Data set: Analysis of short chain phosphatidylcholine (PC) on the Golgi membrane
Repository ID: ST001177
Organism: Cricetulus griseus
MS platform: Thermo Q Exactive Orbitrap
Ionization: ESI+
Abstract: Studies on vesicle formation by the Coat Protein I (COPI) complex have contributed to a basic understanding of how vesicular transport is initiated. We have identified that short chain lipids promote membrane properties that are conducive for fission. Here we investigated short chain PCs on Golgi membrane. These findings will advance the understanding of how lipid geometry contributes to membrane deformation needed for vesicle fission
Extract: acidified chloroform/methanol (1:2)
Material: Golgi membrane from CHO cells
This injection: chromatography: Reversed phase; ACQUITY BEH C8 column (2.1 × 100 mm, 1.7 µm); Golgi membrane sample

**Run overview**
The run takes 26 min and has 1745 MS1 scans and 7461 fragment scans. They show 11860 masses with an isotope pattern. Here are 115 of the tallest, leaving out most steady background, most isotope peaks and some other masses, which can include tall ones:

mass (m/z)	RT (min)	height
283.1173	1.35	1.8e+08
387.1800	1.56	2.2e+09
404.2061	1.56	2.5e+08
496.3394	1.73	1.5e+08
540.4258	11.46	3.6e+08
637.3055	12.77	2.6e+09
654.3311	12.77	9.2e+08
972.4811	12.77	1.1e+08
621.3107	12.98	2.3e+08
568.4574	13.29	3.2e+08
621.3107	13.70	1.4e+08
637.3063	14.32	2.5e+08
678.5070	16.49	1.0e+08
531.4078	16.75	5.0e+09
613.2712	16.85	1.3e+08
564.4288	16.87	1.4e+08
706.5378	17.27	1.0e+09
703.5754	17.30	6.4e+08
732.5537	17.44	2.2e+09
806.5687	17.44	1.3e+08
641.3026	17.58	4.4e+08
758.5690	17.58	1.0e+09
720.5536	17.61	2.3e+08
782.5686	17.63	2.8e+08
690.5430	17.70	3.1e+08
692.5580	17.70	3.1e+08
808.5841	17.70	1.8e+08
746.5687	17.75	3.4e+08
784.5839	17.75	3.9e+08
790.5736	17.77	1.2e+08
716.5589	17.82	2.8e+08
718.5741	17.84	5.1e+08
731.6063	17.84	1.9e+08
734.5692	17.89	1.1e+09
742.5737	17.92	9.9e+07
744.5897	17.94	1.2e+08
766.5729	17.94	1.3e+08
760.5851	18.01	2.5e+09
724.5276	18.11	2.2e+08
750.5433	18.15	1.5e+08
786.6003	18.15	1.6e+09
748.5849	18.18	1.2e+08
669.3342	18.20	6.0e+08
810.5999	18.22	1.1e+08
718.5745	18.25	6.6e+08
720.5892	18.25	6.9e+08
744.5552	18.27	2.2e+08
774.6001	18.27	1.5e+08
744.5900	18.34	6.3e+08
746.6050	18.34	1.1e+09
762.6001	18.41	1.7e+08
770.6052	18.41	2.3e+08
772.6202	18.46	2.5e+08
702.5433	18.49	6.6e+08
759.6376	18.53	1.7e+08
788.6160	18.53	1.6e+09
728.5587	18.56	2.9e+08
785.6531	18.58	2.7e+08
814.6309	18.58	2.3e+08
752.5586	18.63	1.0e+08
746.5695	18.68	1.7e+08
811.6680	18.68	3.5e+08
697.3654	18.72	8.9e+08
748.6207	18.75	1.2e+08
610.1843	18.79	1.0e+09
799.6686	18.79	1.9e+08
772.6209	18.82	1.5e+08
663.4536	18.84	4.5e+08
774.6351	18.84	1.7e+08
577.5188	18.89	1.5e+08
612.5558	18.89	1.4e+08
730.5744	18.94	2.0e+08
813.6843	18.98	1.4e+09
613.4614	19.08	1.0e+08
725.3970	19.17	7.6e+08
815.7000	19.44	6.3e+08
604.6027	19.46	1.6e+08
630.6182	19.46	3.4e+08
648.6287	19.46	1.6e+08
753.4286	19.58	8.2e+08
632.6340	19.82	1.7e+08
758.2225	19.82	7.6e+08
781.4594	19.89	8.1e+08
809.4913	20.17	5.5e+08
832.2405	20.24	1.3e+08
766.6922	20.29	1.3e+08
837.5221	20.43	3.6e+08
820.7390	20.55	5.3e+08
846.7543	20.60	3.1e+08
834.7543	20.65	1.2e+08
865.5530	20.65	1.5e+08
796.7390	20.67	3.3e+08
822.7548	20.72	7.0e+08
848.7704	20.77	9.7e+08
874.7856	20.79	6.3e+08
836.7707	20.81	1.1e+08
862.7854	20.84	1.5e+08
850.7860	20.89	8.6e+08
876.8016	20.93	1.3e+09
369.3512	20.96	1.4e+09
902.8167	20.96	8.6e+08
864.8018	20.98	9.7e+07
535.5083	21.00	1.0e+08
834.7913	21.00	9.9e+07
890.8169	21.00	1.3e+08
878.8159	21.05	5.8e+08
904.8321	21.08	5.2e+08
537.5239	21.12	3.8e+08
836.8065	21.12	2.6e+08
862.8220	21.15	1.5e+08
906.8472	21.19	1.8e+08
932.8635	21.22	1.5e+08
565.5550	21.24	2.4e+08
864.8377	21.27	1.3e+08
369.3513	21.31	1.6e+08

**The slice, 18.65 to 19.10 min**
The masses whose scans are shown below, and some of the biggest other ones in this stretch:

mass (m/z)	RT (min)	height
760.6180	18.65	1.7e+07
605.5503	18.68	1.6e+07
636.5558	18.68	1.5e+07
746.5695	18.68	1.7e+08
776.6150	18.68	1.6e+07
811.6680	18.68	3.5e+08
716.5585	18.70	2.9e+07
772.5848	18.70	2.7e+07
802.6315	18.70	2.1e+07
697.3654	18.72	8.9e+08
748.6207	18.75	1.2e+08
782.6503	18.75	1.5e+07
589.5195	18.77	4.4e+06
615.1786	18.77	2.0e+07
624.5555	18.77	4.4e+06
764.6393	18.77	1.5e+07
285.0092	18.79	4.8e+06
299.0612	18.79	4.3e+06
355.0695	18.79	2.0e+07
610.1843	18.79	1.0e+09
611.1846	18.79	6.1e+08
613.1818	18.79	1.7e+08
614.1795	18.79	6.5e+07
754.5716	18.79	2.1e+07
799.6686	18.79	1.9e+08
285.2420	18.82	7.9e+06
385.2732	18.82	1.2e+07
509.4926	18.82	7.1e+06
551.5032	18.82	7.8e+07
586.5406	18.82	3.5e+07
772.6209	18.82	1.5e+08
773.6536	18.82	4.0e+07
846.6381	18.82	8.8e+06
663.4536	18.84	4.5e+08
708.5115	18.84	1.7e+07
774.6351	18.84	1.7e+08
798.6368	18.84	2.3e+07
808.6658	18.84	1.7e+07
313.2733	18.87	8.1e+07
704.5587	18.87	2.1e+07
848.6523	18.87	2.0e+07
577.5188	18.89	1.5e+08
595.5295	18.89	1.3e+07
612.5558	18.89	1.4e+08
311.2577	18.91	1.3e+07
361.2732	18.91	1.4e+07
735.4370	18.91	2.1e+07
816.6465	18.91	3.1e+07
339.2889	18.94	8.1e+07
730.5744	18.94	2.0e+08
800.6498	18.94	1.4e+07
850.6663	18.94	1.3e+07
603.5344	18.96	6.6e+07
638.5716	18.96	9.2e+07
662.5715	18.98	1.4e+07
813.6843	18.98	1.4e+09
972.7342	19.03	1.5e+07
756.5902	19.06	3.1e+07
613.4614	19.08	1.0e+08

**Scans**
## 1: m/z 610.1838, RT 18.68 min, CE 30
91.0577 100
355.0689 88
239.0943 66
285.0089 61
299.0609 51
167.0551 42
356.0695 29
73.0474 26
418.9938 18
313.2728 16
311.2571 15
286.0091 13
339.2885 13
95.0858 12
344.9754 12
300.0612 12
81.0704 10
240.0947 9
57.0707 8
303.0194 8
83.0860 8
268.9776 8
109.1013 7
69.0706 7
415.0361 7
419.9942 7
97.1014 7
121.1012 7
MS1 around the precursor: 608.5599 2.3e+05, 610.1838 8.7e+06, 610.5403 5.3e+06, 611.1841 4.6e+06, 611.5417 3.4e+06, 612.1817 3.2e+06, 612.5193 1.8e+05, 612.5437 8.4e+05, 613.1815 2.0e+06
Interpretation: Likely siloxane background ion. (p = 0.95)

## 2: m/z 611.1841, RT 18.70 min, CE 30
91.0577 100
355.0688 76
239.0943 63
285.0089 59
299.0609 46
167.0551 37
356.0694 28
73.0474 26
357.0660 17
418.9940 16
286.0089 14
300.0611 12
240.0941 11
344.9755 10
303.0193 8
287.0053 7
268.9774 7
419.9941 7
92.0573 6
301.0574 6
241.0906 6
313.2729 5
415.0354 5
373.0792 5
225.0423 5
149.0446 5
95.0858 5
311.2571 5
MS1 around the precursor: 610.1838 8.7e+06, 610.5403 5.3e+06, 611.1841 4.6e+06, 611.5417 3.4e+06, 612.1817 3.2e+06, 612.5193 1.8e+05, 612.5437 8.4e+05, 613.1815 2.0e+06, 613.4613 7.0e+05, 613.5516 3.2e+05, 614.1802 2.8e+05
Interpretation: Likely siloxane background ion. (p = 0.95) The spectrum may be mixed.

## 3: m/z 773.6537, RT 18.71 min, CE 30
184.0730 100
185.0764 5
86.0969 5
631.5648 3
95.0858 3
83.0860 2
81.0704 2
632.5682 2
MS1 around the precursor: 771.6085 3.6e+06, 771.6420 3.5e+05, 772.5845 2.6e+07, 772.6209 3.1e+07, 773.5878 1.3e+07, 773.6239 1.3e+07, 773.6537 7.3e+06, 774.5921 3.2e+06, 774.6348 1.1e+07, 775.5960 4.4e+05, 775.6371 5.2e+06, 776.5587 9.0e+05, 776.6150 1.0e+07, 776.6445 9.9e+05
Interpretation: [M+H]+ of SM 39:1;O2, C44H89N2O6P. (p = 0.96).
Assigned peaks:
- 86.0969 C5H12N+
- 184.0730 C5H15NO4P+

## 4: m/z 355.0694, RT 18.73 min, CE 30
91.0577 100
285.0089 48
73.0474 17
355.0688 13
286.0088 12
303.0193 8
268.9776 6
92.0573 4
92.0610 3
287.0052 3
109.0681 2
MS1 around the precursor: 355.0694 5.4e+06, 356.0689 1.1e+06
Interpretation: Likely siloxane background ion. (p = 0.95)

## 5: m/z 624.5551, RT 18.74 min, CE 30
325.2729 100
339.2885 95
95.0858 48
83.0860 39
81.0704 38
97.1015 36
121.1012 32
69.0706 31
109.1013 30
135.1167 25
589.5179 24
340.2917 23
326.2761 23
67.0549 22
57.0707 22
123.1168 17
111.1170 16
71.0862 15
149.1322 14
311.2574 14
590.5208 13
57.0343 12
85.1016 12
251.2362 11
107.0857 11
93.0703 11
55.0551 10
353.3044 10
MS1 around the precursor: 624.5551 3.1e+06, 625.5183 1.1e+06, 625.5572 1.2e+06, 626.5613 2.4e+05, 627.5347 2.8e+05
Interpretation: DG 17:1_18:1, C38H70O5, [M+NH4]+; diacylglycerol by its class-specific fragments.
Assigned peaks:
- 55.0551 C4H7+
- 57.0343 C3H5O+
- 57.0707 C4H9+
- 67.0549 C5H7+
- 69.0706 C5H9+
- 71.0862 C5H11+
- 81.0704 C6H9+
- 83.0860 C6H11+
- 85.1016 C6H13+
- 93.0703 C7H9+
- 95.0858 C7H11+
- 97.1015 C7H13+
- 107.0857 C8H11+
- 109.1013 C8H13+
- 111.1170 C8H15+
- 121.1012 C9H13+
- 135.1167 C10H15+
- 149.1322 C11H17+
- 353.3044 C22H41O3+

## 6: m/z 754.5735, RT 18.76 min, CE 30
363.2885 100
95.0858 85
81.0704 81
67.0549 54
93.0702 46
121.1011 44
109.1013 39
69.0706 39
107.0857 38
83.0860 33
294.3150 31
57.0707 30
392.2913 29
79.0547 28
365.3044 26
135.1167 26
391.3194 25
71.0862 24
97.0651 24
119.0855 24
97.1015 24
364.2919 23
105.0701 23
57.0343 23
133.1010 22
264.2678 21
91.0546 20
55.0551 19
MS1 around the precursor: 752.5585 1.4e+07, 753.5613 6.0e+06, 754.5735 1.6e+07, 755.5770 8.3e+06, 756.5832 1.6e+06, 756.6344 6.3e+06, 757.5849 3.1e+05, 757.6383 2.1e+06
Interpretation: Composition C43H81NO7P+; not identified further. (p = 0.99). Likely class: Glycerophospholipids.
Assigned peaks:
- 55.0551 C4H7+
- 57.0343 C3H5O+
- 57.0707 C4H9+
- 67.0549 C5H7+
- 69.0706 C5H9+
- 71.0862 C5H11+
- 79.0547 C6H7+
- 81.0704 C6H9+
- 83.0860 C6H11+
- 91.0546 C7H7+
- 93.0702 C7H9+
- 95.0858 C7H11+
- 97.0651 C6H9O+
- 97.1015 C7H13+
- 105.0701 C8H9+
- 107.0857 C8H11+
- 109.1013 C8H13+
- 119.0855 C9H11+
- 121.1011 C9H13+
- 133.1010 C10H13+
- 135.1167 C10H15+
- 294.3150 C20H40N+
- 365.3044 C23H41O3+

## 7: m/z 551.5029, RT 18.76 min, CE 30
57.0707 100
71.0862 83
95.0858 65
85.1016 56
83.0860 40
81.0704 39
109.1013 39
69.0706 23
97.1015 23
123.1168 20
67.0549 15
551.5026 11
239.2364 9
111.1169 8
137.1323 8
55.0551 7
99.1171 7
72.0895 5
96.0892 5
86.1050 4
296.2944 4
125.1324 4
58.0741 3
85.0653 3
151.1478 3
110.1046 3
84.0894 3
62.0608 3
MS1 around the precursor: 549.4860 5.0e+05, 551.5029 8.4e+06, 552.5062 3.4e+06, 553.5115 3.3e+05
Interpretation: Tentative composition C35H67O4+.
Assigned peaks:
- 55.0551 C4H7+
- 57.0707 C4H9+
- 67.0549 C5H7+
- 69.0706 C5H9+
- 71.0862 C5H11+
- 81.0704 C6H9+
- 83.0860 C6H11+
- 85.1016 C6H13+
- 95.0858 C7H11+
- 97.1015 C7H13+
- 99.1171 C7H15+
- 109.1013 C8H13+
- 111.1169 C8H15+
- 137.1323 C10H17+
- 551.5026 C35H67O4+ precursor

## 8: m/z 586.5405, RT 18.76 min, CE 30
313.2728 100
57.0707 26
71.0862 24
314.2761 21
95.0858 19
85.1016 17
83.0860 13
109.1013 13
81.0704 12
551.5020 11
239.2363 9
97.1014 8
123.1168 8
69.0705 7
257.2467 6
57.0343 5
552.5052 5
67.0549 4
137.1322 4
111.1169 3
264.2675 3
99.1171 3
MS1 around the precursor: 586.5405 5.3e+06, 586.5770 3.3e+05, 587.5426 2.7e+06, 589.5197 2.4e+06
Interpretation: [M+NH4]+ of DG 16:0_16:0, C35H68O5 (rule-based lipid annotation).
Assigned peaks:
- 57.0343 C3H5O+
- 57.0707 C4H9+
- 67.0549 C5H7+
- 69.0705 C5H9+
- 71.0862 C5H11+
- 81.0704 C6H9+
- 83.0860 C6H11+
- 85.1016 C6H13+
- 95.0858 C7H11+
- 97.1014 C7H13+
- 109.1013 C8H13+

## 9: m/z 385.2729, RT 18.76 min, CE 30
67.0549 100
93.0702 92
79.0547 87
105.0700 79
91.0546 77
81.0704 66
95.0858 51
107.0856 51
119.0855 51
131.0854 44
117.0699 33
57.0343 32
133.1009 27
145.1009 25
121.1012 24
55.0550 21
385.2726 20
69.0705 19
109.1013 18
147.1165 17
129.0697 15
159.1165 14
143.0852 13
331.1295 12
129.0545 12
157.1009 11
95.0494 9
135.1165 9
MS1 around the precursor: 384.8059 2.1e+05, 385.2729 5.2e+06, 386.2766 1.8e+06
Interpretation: Composition C25H37O3+; not identified further. (p = 0.99).
Assigned peaks:
- 55.0550 C4H7+
- 57.0343 C3H5O+
- 67.0549 C5H7+
- 69.0705 C5H9+
- 79.0547 C6H7+
- 81.0704 C6H9+
- 91.0546 C7H7+
- 93.0702 C7H9+
- 95.0494 C6H7O+
- 95.0858 C7H11+
- 105.0700 C8H9+
- 107.0856 C8H11+
- 109.1013 C8H13+
- 117.0699 C9H9+
- 119.0855 C9H11+
- 121.1012 C9H13+
- 129.0545 C6H9O3+
- 129.0697 C10H9+
- 131.0854 C10H11+
- 133.1009 C10H13+
- 135.1165 C10H15+
- 143.0852 C11H11+
- 145.1009 C11H13+
- 147.1165 C11H15+
- 157.1009 C12H13+
- 159.1165 C12H15+
- 385.2726 C25H37O3+ precursor

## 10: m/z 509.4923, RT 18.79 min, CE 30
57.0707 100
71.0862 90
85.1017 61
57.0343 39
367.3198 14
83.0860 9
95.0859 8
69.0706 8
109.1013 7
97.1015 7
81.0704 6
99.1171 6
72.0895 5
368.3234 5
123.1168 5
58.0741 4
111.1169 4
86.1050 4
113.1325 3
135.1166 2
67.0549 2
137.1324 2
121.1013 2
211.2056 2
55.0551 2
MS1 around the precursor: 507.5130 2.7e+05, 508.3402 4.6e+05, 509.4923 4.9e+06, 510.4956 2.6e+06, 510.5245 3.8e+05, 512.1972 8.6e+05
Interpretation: Tentative composition C33H65O3+. (p = 0.80).
Assigned peaks:
- 57.0343 C3H5O+
- 57.0707 C4H9+
- 69.0706 C5H9+
- 71.0862 C5H11+
- 81.0704 C6H9+
- 83.0860 C6H11+
- 85.1017 C6H13+
- 95.0859 C7H11+
- 97.1015 C7H13+
- 99.1171 C7H15+
- 109.1013 C8H13+
- 111.1169 C8H15+

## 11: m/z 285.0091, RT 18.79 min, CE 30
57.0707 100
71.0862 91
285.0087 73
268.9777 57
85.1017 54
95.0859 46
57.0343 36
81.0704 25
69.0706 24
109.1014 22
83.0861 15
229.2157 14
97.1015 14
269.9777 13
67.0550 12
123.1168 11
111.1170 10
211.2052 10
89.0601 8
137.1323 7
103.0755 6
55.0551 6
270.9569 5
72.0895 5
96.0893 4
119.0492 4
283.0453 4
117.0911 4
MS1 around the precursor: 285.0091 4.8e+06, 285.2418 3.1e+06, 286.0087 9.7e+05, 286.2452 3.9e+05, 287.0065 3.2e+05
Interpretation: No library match. Formula: undetermined. Fragments with one fitting formula: 83.0861 C6H11+, 81.0704 C6H9+, 71.0862 C5H11+, 69.0706 C5H9+, 67.0550 C5H7+.

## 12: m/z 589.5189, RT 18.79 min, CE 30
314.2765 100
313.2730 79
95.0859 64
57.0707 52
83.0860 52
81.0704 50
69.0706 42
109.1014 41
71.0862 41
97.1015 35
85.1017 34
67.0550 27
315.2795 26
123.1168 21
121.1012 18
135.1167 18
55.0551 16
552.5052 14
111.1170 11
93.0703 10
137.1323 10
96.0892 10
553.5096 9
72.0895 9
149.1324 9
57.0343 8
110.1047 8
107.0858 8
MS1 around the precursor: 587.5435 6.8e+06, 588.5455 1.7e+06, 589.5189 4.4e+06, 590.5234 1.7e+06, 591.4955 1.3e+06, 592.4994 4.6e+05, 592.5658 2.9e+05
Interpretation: Elutes with scan 5, and the two masses fit one molecule, C38H70O5, as [M+NH4]+ there and [M+H-H2O]+ here. So this ion is probably C38H69O4+.
Assigned peaks:
- 55.0551 C4H7+
- 57.0343 C3H5O+
- 57.0707 C4H9+
- 67.0550 C5H7+
- 69.0706 C5H9+
- 71.0862 C5H11+
- 81.0704 C6H9+
- 83.0860 C6H11+
- 85.1017 C6H13+
- 93.0703 C7H9+
- 95.0859 C7H11+
- 97.1015 C7H13+
- 107.0858 C8H11+
- 109.1014 C8H13+
- 111.1170 C8H15+
- 121.1012 C9H13+
- 135.1167 C10H15+
- 137.1323 C10H17+
- 149.1324 C11H17+

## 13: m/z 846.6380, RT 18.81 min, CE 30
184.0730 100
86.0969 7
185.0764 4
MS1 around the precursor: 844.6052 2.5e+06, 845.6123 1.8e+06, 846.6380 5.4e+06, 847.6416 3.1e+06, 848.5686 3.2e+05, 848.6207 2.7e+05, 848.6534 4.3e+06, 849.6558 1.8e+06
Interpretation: Lipid: PC O-42:7 (C50H88NO7P, [M+H]+).
Assigned peaks:
- 86.0969 C5H12N+
- 184.0730 C5H15NO4P+

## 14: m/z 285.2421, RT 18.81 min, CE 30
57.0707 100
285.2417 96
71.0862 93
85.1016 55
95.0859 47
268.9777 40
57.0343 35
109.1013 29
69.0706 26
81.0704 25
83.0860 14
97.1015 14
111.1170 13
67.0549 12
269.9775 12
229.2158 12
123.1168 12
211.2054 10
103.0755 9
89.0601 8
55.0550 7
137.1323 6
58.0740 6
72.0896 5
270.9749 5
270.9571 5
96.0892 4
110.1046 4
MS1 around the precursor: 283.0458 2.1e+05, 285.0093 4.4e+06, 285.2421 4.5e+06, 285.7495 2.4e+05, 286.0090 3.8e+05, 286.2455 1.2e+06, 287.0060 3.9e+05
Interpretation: C17H34O4, seen as [M+H-H2O]+: MG 14:0. Class: monoacylglycerol.
Assigned peaks:
- 55.0550 C4H7+
- 57.0343 C3H5O+
- 57.0707 C4H9+
- 67.0549 C5H7+
- 69.0706 C5H9+
- 71.0862 C5H11+
- 81.0704 C6H9+
- 83.0860 C6H11+
- 85.1016 C6H13+
- 95.0859 C7H11+
- 97.1015 C7H13+
- 103.0755 C5H11O2+
- 109.1013 C8H13+
- 111.1170 C8H15+
- 137.1323 C10H17+
- 211.2054 C14H27O+ loss of C3H6O2
- 229.2158 C14H29O2+ loss of C3H4O
- 285.2417 C17H33O3+ precursor

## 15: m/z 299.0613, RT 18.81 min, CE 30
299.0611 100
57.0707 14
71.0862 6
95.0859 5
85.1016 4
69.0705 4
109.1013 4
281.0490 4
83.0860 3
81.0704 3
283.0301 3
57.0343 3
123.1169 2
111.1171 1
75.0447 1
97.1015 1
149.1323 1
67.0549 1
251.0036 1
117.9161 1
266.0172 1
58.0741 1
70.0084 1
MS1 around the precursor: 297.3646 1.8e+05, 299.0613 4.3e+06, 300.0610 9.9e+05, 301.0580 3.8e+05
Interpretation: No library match. Formula: undetermined. Fragments with one fitting formula: 97.1015 C7H13+, 95.0859 C7H11+, 85.1016 C6H13+, 83.0860 C6H11+, 81.0704 C6H9+, 75.0447 C3H7O2+, 71.0862 C5H11+, 69.0705 C5H9+, 67.0549 C5H7+.

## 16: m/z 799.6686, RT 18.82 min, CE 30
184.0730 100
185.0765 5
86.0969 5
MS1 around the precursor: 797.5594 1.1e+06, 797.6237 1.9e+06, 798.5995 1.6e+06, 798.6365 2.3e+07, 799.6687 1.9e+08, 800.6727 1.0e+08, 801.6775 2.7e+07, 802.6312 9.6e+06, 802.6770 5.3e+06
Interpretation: Fragments are those of a sphingomyelin. Mass fits SM 41:2;O2, C46H91N2O6P, as [M+H]+.
Assigned peaks:
- 86.0969 C5H12N+
- 184.0730 C5H15NO4P+

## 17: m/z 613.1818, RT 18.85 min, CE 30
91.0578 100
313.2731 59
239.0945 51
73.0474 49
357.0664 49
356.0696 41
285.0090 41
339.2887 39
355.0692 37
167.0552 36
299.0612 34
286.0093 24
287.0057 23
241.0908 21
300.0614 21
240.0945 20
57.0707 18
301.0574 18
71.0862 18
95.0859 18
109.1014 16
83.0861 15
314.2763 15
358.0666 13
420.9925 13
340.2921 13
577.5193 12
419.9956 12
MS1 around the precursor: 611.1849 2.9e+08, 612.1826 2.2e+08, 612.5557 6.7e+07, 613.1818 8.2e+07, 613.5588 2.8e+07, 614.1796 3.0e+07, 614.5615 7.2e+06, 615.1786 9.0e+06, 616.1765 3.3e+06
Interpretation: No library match. Formula: undetermined. Fragments with one fitting formula: 109.1014 C8H13+, 95.0859 C7H11+, 83.0861 C6H11+, 71.0862 C5H11+. The spectrum may be mixed.

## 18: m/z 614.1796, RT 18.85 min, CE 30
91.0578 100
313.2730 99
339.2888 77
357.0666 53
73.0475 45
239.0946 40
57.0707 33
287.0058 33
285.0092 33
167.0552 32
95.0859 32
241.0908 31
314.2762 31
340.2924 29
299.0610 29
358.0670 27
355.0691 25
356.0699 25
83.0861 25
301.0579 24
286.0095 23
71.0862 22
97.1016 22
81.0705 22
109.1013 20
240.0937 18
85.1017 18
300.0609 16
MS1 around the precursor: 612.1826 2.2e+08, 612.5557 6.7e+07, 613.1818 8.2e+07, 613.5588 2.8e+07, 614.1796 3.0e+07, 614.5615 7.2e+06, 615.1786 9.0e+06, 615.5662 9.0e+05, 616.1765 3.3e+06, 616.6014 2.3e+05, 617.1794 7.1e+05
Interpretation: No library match. Formula: undetermined. Fragments with one fitting formula: 109.1013 C8H13+, 97.1016 C7H13+, 95.0859 C7H11+, 85.1017 C6H13+, 83.0861 C6H11+, 81.0705 C6H9+, 71.0862 C5H11+. The spectrum may be mixed.

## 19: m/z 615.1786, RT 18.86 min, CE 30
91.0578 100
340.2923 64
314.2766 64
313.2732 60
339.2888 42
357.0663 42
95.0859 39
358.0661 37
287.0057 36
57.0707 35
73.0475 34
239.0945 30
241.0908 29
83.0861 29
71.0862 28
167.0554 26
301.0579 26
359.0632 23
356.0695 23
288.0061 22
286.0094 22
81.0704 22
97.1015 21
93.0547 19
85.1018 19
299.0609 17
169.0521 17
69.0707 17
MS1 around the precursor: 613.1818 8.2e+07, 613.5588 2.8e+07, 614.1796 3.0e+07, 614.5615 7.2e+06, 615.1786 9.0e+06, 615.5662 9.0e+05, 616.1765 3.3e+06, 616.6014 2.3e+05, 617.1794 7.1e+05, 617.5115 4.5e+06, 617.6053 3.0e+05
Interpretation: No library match. Formula: undetermined. Fragments with one fitting formula: 97.1015 C7H13+, 95.0859 C7H11+, 93.0547 C3H9O3+, 85.1018 C6H13+, 83.0861 C6H11+, 81.0704 C6H9+, 71.0862 C5H11+.

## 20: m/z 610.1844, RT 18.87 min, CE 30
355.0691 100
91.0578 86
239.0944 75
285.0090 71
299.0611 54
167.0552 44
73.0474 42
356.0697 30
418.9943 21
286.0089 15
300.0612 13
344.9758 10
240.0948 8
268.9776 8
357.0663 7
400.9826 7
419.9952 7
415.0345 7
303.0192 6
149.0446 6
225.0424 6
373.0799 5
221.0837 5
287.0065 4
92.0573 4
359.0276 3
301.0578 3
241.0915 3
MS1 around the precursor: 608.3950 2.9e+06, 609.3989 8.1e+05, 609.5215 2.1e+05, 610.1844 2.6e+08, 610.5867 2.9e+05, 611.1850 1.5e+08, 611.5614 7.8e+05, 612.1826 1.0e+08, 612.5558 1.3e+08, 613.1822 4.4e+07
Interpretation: Likely siloxane background ion. (p = 0.95)

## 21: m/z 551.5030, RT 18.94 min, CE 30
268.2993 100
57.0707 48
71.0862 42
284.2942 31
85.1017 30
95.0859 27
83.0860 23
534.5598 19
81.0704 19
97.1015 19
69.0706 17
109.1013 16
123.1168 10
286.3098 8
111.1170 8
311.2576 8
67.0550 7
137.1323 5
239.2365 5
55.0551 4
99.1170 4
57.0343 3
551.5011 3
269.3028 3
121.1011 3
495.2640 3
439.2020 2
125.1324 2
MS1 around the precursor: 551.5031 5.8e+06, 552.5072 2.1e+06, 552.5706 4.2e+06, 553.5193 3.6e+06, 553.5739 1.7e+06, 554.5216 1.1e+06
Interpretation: Comes out with scan 8, and together they fit one molecule, C35H68O5, as [M+NH4]+ there and [M+H-H2O]+ here. So this ion is probably C35H67O4+.
Assigned peaks:
- 55.0551 C4H7+
- 57.0707 C4H9+
- 67.0550 C5H7+
- 69.0706 C5H9+
- 71.0862 C5H11+
- 81.0704 C6H9+
- 83.0860 C6H11+
- 85.1017 C6H13+
- 95.0859 C7H11+
- 97.1015 C7H13+
- 109.1013 C8H13+
- 111.1170 C8H15+
- 137.1323 C10H17+
- 239.2365 C16H31O+
- 311.2576 C19H35O3+
- 551.5011 C35H67O4+ precursor

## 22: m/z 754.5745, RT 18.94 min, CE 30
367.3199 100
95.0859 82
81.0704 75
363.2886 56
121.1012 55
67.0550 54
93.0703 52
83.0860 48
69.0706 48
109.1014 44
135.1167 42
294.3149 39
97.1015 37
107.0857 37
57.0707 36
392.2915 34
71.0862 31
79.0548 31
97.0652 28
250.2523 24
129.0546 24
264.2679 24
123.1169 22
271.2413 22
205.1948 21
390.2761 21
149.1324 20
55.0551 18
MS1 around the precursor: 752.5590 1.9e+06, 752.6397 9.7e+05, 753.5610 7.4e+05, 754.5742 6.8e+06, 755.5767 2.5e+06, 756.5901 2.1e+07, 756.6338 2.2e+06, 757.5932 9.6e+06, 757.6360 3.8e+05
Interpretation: Composition C43H81NO7P+; not identified further. (p = 0.99). Likely class: Glycerophospholipids.
Assigned peaks:
- 55.0551 C4H7+
- 57.0707 C4H9+
- 67.0550 C5H7+
- 69.0706 C5H9+
- 71.0862 C5H11+
- 79.0548 C6H7+
- 81.0704 C6H9+
- 83.0860 C6H11+
- 93.0703 C7H9+
- 95.0859 C7H11+
- 97.0652 C6H9O+
- 97.1015 C7H13+
- 107.0857 C8H11+
- 109.1014 C8H13+
- 121.1012 C9H13+
- 129.0546 C6H9O3+
- 135.1167 C10H15+
- 149.1324 C11H17+
- 205.1948 C15H25+
- 390.2761 C20H41NO4P+
- 392.2915 C24H40O4+•

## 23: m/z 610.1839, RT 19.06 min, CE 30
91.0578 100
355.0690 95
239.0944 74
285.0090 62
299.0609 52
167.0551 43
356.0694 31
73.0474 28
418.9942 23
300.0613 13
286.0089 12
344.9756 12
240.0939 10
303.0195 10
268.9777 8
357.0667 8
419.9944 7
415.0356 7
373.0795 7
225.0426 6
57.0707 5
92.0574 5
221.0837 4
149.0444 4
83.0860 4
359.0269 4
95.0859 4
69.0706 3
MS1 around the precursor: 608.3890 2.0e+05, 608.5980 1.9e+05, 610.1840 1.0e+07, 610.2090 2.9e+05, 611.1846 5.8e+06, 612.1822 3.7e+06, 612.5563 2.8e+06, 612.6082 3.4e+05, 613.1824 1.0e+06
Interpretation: Likely siloxane background ion. (p = 0.95)

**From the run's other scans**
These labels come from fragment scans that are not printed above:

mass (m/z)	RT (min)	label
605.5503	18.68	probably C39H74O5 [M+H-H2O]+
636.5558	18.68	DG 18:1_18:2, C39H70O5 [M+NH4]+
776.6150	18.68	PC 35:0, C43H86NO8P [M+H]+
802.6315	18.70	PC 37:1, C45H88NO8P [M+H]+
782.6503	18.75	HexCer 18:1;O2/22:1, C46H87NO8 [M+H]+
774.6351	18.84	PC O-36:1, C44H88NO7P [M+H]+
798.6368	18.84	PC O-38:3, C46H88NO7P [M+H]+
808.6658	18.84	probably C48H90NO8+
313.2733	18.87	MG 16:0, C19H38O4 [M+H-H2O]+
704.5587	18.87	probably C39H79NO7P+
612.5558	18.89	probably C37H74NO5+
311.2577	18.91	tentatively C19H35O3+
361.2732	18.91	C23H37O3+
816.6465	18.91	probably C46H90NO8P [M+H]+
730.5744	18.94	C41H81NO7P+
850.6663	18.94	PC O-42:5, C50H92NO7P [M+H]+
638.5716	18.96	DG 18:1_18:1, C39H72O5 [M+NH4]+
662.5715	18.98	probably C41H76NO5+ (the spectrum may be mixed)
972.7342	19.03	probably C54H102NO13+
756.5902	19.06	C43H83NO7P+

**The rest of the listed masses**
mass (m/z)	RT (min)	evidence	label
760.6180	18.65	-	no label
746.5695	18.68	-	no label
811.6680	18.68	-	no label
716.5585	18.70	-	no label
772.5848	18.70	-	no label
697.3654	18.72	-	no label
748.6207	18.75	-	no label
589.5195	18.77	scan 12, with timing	probably [M+H-H2O]+ of the molecule that gives 624.5555 (DG 17:1_18:1)
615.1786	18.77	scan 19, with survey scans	probably an isotope peak of 614.1795
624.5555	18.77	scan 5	DG 17:1_18:1, C38H70O5 [M+NH4]+
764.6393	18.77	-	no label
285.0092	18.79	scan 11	no label
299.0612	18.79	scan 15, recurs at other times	no label (perhaps background, or a peak's tail)
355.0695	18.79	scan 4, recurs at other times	probably a siloxane background ion (perhaps background, or a peak's tail)
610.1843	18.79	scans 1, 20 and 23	probably a siloxane background ion
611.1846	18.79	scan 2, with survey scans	probably an isotope peak of 610.1843
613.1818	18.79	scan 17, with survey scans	probably an isotope peak of 610.1843
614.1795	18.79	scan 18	no label
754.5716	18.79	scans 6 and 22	C43H81NO7P+
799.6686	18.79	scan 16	SM 41:2;O2, C46H91N2O6P [M+H]+
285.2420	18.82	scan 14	putatively MG 14:0, C17H34O4 [M+H-H2O]+
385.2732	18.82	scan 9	C25H37O3+
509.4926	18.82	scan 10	tentatively C33H65O3+
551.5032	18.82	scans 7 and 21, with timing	probably [M+H-H2O]+ of the molecule that gives 586.5406 (DG 16:0_16:0)
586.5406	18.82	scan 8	DG 16:0_16:0, C35H68O5 [M+NH4]+
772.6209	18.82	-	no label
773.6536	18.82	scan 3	SM 39:1;O2, C44H89N2O6P [M+H]+
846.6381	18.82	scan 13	PC O-42:7, C50H88NO7P [M+H]+
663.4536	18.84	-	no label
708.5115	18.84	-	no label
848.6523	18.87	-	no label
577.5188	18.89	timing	probably [M+H-H2O]+ of the molecule that gives 612.5558 (C37H70O5)
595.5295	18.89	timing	probably [M+H]+ of the molecule that gives 612.5558 (C37H70O5)
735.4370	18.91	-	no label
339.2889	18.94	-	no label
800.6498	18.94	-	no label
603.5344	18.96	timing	probably [M+H-H2O]+ of the molecule that gives 638.5716 (DG 18:1_18:1)
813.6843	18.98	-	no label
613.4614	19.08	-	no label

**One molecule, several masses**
- At 18.77 min, 2 masses probably come from one molecule, DG 17:1_18:1 (C38H70O5): 624.5555 [M+NH4]+ and 589.5195 [M+H-H2O]+.
- At 18.82 min, 2 masses probably come from one molecule, DG 16:0_16:0 (C35H68O5): 586.5406 [M+NH4]+ and 551.5032 [M+H-H2O]+.
- At 18.89 min, 3 masses probably come from one molecule, C37H70O5: 612.5558 [M+NH4]+, 595.5295 [M+H]+ and 577.5188 [M+H-H2O]+.
- At 18.96 min, 2 masses probably come from one molecule, DG 18:1_18:1 (C39H72O5): 638.5716 [M+NH4]+ and 603.5344 [M+H-H2O]+.